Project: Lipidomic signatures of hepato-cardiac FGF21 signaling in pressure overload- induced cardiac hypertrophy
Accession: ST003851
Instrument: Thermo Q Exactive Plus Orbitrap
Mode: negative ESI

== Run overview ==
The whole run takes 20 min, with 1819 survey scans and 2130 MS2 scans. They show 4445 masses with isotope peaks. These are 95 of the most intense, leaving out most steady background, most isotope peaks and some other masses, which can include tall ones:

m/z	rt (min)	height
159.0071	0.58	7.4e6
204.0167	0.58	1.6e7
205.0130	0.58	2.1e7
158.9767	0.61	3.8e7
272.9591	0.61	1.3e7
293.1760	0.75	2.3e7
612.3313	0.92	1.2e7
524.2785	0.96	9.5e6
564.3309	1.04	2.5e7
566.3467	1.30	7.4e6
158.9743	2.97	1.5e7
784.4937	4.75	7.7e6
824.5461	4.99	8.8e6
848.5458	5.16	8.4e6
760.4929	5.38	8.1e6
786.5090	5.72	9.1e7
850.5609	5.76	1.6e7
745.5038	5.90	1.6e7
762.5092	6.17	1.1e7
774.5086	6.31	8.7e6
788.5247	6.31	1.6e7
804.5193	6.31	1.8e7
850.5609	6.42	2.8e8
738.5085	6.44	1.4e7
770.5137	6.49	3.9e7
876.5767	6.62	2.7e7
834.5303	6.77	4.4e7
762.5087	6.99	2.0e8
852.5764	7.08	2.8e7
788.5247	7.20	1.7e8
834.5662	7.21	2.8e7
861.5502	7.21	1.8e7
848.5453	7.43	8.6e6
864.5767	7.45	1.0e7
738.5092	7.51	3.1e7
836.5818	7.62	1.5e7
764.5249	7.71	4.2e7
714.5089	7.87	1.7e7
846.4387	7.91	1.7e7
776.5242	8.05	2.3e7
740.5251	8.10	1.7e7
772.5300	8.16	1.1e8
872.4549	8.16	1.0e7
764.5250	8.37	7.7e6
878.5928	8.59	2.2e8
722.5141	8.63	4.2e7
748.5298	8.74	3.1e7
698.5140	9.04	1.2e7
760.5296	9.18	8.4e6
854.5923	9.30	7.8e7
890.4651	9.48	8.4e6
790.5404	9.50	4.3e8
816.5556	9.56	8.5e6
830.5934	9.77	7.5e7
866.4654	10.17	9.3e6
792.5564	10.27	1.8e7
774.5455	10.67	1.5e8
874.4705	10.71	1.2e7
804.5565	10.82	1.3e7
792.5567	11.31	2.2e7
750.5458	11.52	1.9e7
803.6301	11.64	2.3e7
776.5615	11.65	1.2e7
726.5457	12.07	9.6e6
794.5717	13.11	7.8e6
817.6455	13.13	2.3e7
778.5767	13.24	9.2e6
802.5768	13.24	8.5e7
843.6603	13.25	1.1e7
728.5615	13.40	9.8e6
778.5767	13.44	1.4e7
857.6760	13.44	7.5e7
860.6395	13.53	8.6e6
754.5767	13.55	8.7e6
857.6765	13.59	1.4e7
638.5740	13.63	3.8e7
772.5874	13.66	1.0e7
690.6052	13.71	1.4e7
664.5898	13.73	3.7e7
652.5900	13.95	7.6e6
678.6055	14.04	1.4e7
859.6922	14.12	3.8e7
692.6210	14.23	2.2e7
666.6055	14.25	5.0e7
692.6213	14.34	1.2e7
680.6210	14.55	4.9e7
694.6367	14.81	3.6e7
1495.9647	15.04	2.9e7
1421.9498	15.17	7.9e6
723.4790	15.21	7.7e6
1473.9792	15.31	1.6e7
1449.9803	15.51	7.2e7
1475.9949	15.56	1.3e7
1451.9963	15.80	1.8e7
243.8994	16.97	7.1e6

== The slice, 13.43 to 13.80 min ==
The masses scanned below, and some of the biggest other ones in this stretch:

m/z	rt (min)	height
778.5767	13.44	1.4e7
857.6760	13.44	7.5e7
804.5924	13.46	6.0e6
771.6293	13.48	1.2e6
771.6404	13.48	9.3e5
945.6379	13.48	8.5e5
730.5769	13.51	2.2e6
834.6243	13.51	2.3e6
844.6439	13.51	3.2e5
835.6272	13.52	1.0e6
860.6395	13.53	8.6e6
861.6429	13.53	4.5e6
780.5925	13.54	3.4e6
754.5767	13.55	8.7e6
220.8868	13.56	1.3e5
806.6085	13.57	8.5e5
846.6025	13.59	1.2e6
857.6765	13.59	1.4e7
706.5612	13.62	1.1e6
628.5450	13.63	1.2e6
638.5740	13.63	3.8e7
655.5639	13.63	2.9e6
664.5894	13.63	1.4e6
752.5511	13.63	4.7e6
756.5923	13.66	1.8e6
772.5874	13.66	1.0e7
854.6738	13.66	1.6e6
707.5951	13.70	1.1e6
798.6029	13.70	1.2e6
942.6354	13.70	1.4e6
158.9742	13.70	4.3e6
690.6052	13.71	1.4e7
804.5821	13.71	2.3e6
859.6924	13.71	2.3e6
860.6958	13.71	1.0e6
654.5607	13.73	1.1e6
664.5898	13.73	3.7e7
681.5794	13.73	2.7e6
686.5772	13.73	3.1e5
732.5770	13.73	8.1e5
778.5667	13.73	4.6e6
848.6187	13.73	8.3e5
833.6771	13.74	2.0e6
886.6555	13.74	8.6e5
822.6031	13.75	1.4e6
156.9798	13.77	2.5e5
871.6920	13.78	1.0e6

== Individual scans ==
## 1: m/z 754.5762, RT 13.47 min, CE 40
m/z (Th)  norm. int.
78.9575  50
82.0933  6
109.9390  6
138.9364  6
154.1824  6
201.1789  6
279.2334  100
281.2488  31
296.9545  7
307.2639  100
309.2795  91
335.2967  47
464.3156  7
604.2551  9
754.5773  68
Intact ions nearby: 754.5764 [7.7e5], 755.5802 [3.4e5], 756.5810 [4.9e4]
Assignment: Likely formula C43H82NO7P ([M-H]-, ion C43H81NO7P-). (p = 0.98).
Peak assignments:
- 754.5773 C43H81NO7P- (precursor)
- 309.2795 C20H37O2-
- 307.2639 C20H35O2-
- 281.2488 C18H33O2-
- 279.2334 C18H31O2-

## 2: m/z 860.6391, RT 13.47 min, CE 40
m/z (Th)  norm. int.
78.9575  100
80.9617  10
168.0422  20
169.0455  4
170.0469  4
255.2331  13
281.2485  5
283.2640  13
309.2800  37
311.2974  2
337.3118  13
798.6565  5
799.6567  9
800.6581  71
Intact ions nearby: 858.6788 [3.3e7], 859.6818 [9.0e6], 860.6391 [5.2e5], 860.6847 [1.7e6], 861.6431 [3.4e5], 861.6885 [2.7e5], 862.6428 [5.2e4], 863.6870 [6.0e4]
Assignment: Ion formula probably C47H91NO10P-. The spectrum may be mixed.

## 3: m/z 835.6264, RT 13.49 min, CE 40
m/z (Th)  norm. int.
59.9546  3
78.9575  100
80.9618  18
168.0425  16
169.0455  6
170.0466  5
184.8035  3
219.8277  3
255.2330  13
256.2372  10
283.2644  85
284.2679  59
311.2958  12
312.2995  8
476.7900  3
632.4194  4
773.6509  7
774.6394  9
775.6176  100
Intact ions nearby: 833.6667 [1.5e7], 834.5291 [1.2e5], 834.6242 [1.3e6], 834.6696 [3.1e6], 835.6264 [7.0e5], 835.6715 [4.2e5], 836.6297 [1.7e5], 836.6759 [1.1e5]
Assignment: Ion formula probably C45H89NO10P-. What was isolated is the M+1 isotope of that ion.

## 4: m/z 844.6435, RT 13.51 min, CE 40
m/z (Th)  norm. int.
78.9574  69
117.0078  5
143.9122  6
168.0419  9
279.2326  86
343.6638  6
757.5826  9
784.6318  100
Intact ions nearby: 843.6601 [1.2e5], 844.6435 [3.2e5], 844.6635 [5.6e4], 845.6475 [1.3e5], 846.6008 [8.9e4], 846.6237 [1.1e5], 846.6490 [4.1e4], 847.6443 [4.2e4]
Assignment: Ion formula probably C47H91NO9P-.

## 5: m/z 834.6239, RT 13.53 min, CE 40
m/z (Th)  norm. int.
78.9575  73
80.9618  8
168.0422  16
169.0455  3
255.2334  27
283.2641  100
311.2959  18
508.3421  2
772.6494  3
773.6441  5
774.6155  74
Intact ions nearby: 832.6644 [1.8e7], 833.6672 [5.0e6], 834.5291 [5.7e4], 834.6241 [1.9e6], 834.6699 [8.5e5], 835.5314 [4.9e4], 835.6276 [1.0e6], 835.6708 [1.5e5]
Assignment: Likely the lipid PC 36:0 (C44H88NO8P, [M+HCOO]-). (p = 0.83).
Peak assignments:
- 311.2959 C20H39O2-
- 283.2641 C18H35O2-
- 255.2334 C16H31O2-
- 168.0422 C4H11NO4P-

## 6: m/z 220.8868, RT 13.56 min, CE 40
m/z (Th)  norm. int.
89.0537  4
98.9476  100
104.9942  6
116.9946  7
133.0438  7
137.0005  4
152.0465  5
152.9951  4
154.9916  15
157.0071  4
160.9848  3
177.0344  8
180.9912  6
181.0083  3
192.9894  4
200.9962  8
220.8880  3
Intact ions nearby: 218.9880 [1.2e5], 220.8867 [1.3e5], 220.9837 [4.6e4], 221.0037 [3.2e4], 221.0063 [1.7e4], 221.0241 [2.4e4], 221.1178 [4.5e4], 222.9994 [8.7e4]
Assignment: Reads as inorganic or metal-containing ion. A better scan would help confirm this. (p = 0.78) The spectrum may be mixed.

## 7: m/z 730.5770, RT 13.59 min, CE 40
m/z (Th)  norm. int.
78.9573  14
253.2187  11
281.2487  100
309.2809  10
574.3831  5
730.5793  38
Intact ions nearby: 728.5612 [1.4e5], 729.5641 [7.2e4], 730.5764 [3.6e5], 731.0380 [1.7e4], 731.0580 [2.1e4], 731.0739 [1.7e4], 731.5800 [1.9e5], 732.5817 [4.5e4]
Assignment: Likely formula C41H82NO7P ([M-H]-, ion C41H81NO7P-). (p = 0.98). Class: Glycerophospholipids.
Peak assignments:
- 730.5793 C41H81NO7P- (precursor)
- 281.2487 C18H33O2-

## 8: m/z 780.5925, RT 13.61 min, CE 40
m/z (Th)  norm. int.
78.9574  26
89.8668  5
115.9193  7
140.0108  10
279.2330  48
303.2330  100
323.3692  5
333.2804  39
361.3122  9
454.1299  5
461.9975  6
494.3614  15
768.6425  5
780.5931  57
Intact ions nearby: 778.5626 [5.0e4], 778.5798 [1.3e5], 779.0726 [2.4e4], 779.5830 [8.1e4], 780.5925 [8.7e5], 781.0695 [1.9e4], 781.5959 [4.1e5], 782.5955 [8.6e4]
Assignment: Lipid PE O-40:4 (C45H84NO7P, [M-H]-); chains and positions are not fixed. (p = 0.98).
Peak assignments:
- 780.5931 C45H83NO7P- (precursor)
- 494.3614 C25H53NO6P-
- 333.2804 C22H37O2-
- 303.2330 C20H31O2-
- 279.2330 C18H31O2-
- 140.0108 C2H7NO4P-

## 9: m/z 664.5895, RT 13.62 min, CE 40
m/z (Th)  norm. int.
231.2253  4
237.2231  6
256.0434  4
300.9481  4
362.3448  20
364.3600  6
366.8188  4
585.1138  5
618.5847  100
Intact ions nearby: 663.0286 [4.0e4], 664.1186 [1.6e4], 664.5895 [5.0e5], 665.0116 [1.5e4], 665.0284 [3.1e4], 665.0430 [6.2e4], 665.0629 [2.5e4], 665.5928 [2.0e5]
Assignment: Composition C41H78NO5-; not identified further. A better scan would help confirm this.

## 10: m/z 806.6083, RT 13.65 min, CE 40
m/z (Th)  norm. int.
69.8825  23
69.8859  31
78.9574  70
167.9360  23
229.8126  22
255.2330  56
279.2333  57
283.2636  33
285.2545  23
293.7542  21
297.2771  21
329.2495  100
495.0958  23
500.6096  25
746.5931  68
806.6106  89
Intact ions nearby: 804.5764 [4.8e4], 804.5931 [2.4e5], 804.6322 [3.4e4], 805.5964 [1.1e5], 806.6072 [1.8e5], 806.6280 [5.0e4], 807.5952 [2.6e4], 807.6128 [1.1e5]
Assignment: Ion formula probably C47H85NO7P-. A better scan would help confirm this.

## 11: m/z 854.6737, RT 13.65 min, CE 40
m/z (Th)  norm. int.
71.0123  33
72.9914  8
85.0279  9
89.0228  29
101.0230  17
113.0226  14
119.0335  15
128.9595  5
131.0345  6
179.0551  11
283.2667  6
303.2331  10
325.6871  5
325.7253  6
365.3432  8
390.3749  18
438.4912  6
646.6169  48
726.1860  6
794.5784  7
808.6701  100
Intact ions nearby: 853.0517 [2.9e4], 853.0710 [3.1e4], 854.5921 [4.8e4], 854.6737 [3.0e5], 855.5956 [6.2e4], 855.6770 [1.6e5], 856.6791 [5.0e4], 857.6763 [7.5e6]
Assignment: Composition C49H92NO10-; not identified further.

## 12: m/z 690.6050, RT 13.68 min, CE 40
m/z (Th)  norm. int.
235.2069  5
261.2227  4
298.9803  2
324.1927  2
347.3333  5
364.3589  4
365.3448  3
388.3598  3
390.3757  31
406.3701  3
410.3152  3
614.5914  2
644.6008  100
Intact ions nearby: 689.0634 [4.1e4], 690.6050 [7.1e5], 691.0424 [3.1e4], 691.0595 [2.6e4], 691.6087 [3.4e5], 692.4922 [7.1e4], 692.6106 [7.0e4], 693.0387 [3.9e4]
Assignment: Composition C43H80NO5-; not identified further.

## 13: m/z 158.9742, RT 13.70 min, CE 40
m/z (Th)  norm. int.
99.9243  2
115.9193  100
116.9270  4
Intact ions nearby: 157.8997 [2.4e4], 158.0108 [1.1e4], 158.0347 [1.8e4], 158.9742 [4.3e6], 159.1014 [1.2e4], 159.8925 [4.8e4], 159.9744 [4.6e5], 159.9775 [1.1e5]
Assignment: Reads as inorganic or metal-containing ion. (p = 0.80)

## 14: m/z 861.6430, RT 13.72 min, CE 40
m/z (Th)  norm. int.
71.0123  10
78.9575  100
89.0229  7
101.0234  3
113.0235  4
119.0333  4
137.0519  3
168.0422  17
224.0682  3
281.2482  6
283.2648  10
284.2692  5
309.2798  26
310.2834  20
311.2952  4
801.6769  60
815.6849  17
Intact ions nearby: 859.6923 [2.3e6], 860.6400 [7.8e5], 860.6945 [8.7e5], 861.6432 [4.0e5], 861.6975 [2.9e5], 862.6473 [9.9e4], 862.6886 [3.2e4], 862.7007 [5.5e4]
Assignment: Composition C47H91NO10P-; not identified further. What was isolated is the M+1 isotope of that ion.

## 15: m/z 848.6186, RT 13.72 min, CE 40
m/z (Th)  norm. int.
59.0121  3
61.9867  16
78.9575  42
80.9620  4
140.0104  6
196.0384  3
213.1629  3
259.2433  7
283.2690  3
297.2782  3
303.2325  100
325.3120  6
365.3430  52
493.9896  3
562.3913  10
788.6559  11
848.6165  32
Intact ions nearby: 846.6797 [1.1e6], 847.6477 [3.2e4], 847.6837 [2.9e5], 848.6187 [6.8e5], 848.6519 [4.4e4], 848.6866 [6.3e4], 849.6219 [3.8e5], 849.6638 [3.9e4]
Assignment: [M-H]- of PE 20:4_24:1, C49H88NO8P (rule-based lipid annotation).
Peak assignments:
- 848.6165 C49H87NO8P- (precursor)
- 365.3430 C24H45O2-
- 303.2325 C20H31O2-
- 259.2433 C19H31-

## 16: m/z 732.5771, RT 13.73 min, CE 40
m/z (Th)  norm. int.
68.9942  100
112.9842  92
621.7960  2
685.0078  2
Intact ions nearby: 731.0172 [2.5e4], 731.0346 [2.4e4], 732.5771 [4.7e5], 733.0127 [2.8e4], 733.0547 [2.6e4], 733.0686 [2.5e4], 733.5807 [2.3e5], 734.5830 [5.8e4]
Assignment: Ion formula probably C42H79NNaO7-. Another ion of the same compound would help confirm this. Much of the strong signal is not assigned to this ion.

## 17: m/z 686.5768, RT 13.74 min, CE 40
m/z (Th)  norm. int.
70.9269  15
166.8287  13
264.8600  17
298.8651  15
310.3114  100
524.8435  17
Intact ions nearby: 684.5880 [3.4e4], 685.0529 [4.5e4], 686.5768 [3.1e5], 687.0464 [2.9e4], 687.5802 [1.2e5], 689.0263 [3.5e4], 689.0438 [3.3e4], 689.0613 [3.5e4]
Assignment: Reads as inorganic or metal-containing ion. (p = 0.65)

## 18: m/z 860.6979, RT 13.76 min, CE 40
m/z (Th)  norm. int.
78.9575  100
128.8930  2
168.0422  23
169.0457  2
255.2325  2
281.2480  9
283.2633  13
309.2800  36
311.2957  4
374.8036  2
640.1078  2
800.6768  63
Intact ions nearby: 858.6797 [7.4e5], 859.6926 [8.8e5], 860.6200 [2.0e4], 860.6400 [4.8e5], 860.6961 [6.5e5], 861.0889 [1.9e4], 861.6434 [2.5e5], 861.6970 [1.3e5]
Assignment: Ion formula probably C48H96N2O8P-. What was isolated is the M+1 isotope of that ion. (p = 0.83)

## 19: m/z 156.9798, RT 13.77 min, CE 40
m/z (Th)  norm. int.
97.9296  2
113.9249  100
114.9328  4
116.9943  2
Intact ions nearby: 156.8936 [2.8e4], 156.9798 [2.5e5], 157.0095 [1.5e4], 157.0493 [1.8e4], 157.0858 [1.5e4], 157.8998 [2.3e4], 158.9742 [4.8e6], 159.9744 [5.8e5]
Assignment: Reads as inorganic or metal-containing ion. (p = 0.80)

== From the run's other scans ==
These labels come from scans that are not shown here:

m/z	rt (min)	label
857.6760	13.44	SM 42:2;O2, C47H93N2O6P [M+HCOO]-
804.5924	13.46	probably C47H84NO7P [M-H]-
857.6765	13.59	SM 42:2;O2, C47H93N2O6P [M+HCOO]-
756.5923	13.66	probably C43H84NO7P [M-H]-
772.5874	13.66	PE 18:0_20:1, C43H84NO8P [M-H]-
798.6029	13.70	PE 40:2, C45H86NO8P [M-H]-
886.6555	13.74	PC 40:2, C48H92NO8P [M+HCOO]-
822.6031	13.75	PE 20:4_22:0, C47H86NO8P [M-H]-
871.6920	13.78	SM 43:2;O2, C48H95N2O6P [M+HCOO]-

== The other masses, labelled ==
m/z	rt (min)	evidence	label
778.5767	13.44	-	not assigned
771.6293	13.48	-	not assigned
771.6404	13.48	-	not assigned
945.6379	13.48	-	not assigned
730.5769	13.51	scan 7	probably C41H82NO7P [M-H]-
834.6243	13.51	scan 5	likely PC 36:0, C44H88NO8P [M+HCOO]-
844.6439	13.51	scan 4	tentatively C47H91NO9P-
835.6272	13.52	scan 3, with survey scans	probably an isotope peak of 834.6243
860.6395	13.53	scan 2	tentatively C47H91NO10P- (the spectrum may be mixed)
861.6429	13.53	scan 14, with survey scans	probably an isotope peak of 860.6395
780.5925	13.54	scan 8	PE O-40:4, C45H84NO7P [M-H]-
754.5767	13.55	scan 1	probably C43H82NO7P [M-H]-
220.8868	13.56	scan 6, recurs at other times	probably an inorganic or metal-containing ion (perhaps background, or a peak's tail)
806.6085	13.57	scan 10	tentatively C47H85NO7P-
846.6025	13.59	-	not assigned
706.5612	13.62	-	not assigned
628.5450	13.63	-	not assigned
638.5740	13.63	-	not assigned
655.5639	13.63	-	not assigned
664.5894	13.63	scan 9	probably C41H78NO5-
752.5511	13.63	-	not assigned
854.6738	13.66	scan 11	probably C49H92NO10-
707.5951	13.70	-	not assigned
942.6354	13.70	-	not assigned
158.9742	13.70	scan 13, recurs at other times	probably an inorganic or metal-containing ion (perhaps background, or a peak's tail)
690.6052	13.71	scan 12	probably C43H80NO5-
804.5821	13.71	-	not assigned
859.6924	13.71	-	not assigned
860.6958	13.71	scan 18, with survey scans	probably an isotope peak of 859.6924
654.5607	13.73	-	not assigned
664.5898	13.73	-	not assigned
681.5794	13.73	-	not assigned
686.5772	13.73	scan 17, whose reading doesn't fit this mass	not assigned
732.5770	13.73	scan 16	tentatively C42H79NNaO7- (the spectrum may be mixed)
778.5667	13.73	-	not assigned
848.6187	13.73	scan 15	PE 20:4_24:1, C49H88NO8P [M-H]-
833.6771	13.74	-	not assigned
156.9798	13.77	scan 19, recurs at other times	probably an inorganic or metal-containing ion (perhaps background, or a peak's tail)